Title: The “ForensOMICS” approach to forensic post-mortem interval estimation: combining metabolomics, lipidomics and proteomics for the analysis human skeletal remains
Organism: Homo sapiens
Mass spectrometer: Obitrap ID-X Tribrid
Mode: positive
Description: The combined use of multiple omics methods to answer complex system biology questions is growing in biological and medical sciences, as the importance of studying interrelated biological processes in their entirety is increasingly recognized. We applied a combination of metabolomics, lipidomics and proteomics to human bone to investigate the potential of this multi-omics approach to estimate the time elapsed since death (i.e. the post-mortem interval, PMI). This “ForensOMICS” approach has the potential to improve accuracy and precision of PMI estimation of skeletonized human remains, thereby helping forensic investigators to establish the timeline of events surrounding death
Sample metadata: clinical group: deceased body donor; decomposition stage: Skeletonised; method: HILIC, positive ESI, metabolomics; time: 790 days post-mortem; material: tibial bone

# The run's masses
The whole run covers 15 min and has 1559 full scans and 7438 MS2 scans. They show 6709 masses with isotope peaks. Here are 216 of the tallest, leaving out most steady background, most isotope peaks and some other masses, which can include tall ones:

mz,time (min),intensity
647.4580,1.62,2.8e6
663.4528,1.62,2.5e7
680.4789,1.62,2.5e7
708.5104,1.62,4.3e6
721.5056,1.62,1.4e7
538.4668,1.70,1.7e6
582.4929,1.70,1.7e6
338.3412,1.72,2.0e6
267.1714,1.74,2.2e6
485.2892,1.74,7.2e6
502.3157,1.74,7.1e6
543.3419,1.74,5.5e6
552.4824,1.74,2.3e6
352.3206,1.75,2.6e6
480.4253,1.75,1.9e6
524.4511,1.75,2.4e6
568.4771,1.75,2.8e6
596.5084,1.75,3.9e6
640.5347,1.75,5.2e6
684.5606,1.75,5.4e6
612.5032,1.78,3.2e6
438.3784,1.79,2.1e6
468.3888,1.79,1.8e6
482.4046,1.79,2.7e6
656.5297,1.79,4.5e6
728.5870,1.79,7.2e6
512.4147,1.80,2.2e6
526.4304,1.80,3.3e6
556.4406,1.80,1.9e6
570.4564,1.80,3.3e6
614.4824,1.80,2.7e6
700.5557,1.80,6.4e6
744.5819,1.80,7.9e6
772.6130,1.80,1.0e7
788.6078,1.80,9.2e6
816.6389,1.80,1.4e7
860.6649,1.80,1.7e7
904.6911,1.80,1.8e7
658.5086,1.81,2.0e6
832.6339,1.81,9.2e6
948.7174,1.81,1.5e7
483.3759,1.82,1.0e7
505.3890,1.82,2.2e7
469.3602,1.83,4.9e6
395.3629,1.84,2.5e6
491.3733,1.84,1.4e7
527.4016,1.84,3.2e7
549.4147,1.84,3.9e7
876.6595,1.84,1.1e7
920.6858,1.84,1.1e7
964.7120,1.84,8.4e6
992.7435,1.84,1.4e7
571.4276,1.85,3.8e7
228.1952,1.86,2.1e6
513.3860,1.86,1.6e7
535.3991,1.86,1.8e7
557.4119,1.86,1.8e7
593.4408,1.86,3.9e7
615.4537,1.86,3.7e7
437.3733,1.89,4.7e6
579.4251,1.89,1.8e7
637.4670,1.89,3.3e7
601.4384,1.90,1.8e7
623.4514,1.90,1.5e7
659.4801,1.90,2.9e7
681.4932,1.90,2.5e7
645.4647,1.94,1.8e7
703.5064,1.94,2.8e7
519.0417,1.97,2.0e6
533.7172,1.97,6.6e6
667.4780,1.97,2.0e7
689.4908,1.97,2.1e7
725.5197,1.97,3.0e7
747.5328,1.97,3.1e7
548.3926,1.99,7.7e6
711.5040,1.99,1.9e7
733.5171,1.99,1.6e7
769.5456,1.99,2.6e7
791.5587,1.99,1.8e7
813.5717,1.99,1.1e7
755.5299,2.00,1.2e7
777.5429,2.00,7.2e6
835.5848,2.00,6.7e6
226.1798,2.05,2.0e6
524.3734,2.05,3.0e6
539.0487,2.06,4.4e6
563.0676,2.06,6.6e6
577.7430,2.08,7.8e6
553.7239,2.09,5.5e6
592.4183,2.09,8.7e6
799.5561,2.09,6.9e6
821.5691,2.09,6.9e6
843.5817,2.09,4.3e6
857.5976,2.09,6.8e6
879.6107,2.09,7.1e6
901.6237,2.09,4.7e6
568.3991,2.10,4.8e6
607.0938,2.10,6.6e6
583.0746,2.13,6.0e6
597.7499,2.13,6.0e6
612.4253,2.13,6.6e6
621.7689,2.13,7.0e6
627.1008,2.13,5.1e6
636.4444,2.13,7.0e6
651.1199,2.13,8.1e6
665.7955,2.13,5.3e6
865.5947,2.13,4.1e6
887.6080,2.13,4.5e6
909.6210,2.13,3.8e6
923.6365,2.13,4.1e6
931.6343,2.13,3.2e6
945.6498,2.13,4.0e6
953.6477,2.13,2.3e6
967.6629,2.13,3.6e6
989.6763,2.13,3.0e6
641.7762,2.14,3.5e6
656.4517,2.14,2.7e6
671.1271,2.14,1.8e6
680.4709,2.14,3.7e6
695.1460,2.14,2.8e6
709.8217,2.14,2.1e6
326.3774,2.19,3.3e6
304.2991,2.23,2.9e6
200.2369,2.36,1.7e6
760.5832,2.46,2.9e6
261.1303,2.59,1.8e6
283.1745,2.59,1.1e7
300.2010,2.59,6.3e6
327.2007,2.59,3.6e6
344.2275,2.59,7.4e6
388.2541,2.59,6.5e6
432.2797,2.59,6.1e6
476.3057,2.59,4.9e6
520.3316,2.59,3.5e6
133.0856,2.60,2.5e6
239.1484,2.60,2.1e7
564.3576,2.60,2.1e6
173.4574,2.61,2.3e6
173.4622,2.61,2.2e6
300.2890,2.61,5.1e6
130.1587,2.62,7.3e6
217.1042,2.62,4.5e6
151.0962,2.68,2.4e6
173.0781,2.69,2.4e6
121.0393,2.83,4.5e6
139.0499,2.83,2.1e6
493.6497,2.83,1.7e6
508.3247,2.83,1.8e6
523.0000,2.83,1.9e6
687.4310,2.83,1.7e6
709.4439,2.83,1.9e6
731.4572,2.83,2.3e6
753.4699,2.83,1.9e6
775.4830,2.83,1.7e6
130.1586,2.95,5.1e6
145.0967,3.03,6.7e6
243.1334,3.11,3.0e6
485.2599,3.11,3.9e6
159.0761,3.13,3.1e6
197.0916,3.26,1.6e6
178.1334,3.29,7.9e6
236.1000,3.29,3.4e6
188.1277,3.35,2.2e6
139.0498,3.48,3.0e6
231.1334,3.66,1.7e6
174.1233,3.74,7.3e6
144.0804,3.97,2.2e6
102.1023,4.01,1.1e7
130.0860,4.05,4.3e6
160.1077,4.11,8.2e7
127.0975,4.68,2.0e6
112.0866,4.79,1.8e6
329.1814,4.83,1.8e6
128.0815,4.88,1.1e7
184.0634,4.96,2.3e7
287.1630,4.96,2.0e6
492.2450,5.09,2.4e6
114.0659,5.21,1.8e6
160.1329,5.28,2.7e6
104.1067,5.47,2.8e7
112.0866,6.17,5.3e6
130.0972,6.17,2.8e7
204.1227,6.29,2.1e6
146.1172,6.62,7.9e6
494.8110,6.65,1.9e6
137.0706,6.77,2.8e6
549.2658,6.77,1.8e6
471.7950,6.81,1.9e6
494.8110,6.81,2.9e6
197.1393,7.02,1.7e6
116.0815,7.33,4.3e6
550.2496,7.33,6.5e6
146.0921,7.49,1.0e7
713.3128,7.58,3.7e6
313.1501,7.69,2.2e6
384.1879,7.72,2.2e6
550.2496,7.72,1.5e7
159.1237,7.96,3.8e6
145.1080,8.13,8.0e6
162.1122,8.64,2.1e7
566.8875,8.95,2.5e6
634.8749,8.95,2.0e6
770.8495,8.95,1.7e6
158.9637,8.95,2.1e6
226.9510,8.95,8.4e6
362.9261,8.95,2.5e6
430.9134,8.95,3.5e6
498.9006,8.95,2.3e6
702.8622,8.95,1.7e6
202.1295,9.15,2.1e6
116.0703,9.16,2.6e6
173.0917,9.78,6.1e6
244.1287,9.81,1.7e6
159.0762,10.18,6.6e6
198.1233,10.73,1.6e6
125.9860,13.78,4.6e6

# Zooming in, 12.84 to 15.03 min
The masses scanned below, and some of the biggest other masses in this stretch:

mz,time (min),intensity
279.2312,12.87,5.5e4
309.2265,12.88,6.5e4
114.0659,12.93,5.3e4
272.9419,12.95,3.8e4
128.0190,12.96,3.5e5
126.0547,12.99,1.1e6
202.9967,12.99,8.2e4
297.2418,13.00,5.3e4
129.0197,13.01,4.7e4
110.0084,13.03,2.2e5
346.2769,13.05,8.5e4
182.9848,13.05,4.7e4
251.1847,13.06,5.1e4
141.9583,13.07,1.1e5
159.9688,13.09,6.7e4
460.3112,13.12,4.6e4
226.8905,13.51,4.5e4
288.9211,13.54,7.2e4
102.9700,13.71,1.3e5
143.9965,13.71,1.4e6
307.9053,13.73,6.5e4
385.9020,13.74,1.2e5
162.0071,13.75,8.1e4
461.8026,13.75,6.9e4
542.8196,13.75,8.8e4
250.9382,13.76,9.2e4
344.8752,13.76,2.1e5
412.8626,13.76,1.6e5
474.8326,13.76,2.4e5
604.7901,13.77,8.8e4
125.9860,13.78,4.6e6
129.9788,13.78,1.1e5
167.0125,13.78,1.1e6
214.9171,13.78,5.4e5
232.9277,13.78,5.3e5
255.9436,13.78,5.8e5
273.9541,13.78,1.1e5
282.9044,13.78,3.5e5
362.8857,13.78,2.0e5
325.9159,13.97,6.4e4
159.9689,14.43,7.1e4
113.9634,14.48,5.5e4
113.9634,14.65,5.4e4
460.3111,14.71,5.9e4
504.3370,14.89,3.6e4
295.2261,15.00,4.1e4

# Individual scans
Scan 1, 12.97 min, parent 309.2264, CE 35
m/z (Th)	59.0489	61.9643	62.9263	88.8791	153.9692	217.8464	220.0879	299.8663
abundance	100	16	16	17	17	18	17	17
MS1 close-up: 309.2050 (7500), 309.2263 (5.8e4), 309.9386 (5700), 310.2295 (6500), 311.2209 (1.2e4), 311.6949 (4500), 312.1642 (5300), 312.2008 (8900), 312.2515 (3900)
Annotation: Best ion formula, uncertain: C15H33O6+. Some main peaks are unassigned, so the spectrum may be mixed.

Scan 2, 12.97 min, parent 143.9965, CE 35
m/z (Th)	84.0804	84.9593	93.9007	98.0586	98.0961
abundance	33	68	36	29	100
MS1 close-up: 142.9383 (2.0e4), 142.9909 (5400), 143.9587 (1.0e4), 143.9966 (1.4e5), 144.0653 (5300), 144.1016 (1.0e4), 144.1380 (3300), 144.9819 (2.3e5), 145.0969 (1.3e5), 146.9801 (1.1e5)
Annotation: Likely inorganic or metal-containing ion. A better scan would help confirm this.

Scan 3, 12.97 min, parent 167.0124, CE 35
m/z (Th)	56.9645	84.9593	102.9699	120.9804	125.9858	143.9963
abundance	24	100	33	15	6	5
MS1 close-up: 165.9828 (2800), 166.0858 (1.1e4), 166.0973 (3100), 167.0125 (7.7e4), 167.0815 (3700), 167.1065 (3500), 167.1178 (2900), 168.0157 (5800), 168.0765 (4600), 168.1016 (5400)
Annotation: Probably not a sample metabolite as such: calcium adduct ion, CaC5H7N2O2+.

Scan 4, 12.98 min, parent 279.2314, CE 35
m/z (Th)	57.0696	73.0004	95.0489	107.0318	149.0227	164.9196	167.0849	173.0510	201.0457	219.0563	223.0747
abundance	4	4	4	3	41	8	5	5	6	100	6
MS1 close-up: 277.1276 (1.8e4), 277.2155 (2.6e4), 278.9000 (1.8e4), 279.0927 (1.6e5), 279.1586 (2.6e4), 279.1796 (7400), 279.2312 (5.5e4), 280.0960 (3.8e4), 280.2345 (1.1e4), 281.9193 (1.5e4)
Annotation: Best ion formula, uncertain: C18H31O2+. Another ion of the same compound would help confirm this. Some main peaks are unassigned, so the spectrum may be mixed. The spectrum may be mixed.

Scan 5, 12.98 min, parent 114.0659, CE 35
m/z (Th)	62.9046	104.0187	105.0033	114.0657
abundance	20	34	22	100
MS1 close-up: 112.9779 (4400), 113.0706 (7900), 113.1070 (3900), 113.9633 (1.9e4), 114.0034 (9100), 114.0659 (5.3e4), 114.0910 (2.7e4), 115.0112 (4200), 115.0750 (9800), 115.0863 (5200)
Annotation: Best ion formula, uncertain: C4H8N3O+. The spectrum may be mixed.

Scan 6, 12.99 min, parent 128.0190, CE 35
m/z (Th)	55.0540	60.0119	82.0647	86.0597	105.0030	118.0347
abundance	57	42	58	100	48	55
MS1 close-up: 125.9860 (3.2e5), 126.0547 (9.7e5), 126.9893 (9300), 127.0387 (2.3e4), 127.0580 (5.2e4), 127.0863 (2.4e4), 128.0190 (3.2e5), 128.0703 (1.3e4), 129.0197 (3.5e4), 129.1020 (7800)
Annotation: Probably not a sample metabolite as such: magnesium adduct ion, MgC3H6NO3+. A better scan would help confirm this.

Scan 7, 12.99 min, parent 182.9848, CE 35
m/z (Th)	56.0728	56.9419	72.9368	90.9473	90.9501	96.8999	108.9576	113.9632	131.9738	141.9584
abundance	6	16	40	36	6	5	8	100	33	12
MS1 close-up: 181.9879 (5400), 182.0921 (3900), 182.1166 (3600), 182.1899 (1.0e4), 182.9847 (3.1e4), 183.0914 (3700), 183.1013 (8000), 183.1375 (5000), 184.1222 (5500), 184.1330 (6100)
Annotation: Likely inorganic or metal-containing ion.

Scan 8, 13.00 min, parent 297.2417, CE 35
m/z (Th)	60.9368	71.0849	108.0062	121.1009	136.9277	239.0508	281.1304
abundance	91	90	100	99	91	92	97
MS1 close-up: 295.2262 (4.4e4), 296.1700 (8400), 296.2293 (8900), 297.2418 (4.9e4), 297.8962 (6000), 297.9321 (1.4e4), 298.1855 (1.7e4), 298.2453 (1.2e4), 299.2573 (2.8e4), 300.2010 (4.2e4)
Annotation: Best ion formula, uncertain: C18H33O3+. A better scan would help confirm this. Some main peaks are unassigned, so the spectrum may be mixed.

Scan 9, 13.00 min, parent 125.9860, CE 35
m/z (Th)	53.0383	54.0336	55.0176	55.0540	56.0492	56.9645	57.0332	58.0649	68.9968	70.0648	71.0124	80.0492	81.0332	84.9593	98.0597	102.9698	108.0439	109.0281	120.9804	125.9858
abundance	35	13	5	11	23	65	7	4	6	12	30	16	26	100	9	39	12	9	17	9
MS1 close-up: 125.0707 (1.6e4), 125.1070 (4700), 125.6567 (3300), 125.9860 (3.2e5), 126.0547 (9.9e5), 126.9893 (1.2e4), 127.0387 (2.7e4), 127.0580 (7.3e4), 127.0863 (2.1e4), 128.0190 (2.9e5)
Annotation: Probably not a sample metabolite as such: calcium adduct ion, CaC3H4NO2+. The spectrum may be mixed.

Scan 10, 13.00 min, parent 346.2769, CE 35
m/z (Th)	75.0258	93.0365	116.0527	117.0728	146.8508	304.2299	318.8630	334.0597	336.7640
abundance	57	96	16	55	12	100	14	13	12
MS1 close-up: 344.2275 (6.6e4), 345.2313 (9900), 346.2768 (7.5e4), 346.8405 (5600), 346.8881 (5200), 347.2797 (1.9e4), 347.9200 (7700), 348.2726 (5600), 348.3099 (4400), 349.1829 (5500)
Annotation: Ranked ion formulas (unconfirmed): C19H40NO2S+ 0.35. Losses from the precursor: C3H6 to 304.2299.

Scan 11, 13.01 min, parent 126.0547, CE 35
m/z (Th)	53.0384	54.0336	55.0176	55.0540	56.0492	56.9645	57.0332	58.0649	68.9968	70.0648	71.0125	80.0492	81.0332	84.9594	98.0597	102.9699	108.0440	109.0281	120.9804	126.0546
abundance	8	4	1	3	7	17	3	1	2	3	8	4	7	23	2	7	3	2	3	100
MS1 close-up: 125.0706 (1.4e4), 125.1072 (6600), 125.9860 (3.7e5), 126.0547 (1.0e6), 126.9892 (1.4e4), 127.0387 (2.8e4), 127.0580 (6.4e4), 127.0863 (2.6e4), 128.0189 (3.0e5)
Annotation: C6H8NO2+; most likely C6H7NO2 as [M+H]+. No structure assigned.
Structure candidates for C6H7NO2 [M+H]+, most likely first: 7-methyl-4H-1,4-oxazepin-5-one, CC1=CC(=O)NC=CO1 0.09 | 2-methyl-4H-1,4-oxazepin-5-one, CC1=CNC(=O)C=CO1 0.06 | Cc1occc(=O)c1N (in silico) 0.04 | 2-methyl-1,4-oxazepin-6-ol, CC1=CN=CC(O)=CO1 0.03 | Cc1c(N)occc1=O (in silico) 0.03 | something else 0.75
Fragment ions: 126.0546 = precursor | 109.0281 = C6H5O2+ (loss of NH3) | 108.0440 = C6H6NO+ (loss of H2O) | 98.0597 = C5H8NO+ (loss of CO) | 81.0332 = C5H5O+ (loss of CH3NO) | 80.0492 = C5H6N+ (loss of CH2O2) | 71.0125 = C3H3O2+ (loss of C3H5N) | 70.0648 = C4H8N+ (loss of C2O2) | 68.9968 = C3HO2+ (loss of C3H7N) | 57.0332 = C3H5O+ (loss of C3H3NO) | 56.0492 = C3H6N+ (loss of C3H2O2) | 55.0540 = C4H7+ (loss of C2HNO2) | 55.0176 = C3H3O+ (loss of C3H5NO) | 54.0336 = C3H4N+ (loss of C3H4O2) | 53.0384 = C4H5+ (loss of C2H3NO2)

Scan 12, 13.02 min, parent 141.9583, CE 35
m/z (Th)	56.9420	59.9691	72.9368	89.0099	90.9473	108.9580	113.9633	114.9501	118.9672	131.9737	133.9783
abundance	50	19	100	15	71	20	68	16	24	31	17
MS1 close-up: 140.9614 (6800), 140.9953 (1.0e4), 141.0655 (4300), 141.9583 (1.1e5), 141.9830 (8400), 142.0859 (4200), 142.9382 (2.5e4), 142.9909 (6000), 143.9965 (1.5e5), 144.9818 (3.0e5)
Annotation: Likely inorganic or metal-containing ion.

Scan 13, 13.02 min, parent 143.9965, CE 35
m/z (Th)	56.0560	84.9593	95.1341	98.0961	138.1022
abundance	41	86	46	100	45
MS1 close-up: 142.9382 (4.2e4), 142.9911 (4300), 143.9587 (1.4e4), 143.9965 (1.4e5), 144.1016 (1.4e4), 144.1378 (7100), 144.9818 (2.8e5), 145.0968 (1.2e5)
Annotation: Likely inorganic or metal-containing ion. A better scan would help confirm this.

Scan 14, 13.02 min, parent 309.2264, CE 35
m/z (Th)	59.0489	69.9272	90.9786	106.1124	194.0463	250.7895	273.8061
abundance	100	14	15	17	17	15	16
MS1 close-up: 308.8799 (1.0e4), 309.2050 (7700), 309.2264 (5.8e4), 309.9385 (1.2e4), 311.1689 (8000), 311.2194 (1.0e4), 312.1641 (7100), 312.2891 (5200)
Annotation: Ion formula C15H33O6+; adduct and structure open. A better scan would help confirm this.
Structure candidates for C15H32O6 [M+H]+, most likely first: PPG (5), CC(O)COC(C)COC(C)COC(C)COC(C)CO 0.37 | 1,2,3-Tris((1-ethoxy)ethoxy)propane, CCOC(C)OCC(COC(C)OCC)OC(C)OCC 0.03 | something else 0.60
Fragment ions: 59.0489 = C3H7O+

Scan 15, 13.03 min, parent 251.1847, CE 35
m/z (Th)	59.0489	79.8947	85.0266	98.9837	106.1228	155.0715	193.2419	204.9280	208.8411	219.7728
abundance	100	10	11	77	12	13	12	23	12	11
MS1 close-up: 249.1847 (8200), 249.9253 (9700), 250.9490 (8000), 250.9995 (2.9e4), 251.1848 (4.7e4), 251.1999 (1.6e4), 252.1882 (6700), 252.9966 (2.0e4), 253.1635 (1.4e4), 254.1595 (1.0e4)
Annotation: Ion formula C12H27O5+; adduct and structure open. A better scan would help confirm this. Some main peaks are unassigned, so the spectrum may be mixed. The spectrum may be mixed.

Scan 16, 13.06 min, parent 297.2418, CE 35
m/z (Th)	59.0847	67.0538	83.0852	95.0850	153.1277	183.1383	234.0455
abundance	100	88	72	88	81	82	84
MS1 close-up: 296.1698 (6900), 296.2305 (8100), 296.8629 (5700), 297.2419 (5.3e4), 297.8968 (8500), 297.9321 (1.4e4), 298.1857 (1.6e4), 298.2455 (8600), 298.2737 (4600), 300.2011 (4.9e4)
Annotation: Ion formula C18H33O3+; adduct and structure open.
Structure candidates for C18H32O3 [M+H]+, most likely first: CC1CCCC(C)(COC2CC3(C(C)C)CCC2(C)O3)O1 0.09 | something else 0.91
Fragment ions: 153.1277 = C10H17O+ (loss of C8H16O2) | 95.0850 = C7H11+ | 83.0852 = C6H11+ | 67.0538 = C5H7+ | 59.0847 = C4H11+

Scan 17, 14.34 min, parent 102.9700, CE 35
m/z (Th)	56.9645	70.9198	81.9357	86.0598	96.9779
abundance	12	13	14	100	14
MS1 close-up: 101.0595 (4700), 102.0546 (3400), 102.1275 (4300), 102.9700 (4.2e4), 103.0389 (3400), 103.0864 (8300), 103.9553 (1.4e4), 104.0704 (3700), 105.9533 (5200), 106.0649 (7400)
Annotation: Losses from the precursor: CH2O2 to 56.9645.

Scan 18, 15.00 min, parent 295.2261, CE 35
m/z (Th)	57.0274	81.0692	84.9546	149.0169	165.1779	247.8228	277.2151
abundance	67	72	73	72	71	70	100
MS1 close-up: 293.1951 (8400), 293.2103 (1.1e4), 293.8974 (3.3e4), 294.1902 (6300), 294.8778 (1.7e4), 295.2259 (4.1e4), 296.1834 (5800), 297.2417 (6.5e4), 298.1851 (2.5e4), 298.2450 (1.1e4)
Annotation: Ion formula C18H31O3+; adduct and structure open. Some main peaks are unassigned, so the spectrum may be mixed.

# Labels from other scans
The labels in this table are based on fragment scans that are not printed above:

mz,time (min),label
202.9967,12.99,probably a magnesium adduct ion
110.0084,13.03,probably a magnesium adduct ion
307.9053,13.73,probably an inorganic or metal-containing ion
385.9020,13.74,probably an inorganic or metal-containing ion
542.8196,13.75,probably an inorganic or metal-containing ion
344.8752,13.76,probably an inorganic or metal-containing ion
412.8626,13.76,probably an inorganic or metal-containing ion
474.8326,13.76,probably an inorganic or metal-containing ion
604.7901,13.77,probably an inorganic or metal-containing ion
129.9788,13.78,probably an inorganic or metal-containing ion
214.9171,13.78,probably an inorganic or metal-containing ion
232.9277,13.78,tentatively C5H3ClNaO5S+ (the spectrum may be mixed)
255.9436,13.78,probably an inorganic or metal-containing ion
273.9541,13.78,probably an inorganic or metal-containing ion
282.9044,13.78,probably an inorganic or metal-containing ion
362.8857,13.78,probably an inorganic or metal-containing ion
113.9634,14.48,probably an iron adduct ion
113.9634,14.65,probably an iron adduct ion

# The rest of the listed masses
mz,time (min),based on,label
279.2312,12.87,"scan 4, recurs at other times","tentatively C18H31O2+ (the spectrum may be mixed) (perhaps background, or a peak's tail)"
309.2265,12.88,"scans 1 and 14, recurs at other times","tentatively C15H33O6+ (the spectrum may be mixed) (perhaps background, or a peak's tail)"
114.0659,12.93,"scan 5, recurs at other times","tentatively C4H8N3O+ (the spectrum may be mixed) (perhaps background, or a peak's tail)"
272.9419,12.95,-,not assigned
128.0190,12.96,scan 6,probably a magnesium adduct ion
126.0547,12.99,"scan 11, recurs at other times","probably C6H7NO2 [M+H]+ (perhaps background, or a peak's tail)"
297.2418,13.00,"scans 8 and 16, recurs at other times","tentatively C18H33O3+ (the spectrum may be mixed) (perhaps background, or a peak's tail)"
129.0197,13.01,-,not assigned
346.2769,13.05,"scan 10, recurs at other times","not assigned (perhaps background, or a peak's tail)"
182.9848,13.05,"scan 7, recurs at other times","probably an inorganic or metal-containing ion (perhaps background, or a peak's tail)"
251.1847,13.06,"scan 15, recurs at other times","probably C12H27O5+ (the spectrum may be mixed) (perhaps background, or a peak's tail)"
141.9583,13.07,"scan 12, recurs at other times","probably an inorganic or metal-containing ion (perhaps background, or a peak's tail)"
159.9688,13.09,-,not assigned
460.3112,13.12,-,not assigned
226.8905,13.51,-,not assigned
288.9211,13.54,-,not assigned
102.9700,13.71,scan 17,not assigned
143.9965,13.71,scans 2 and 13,probably an inorganic or metal-containing ion
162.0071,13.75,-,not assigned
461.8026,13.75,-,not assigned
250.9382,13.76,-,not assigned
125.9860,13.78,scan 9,probably a calcium adduct ion
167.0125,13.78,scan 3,probably a calcium adduct ion
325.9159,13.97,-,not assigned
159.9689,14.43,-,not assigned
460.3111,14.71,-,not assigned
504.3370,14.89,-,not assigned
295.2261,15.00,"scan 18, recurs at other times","probably C18H31O3+ (the spectrum may be mixed) (perhaps background, or a peak's tail)"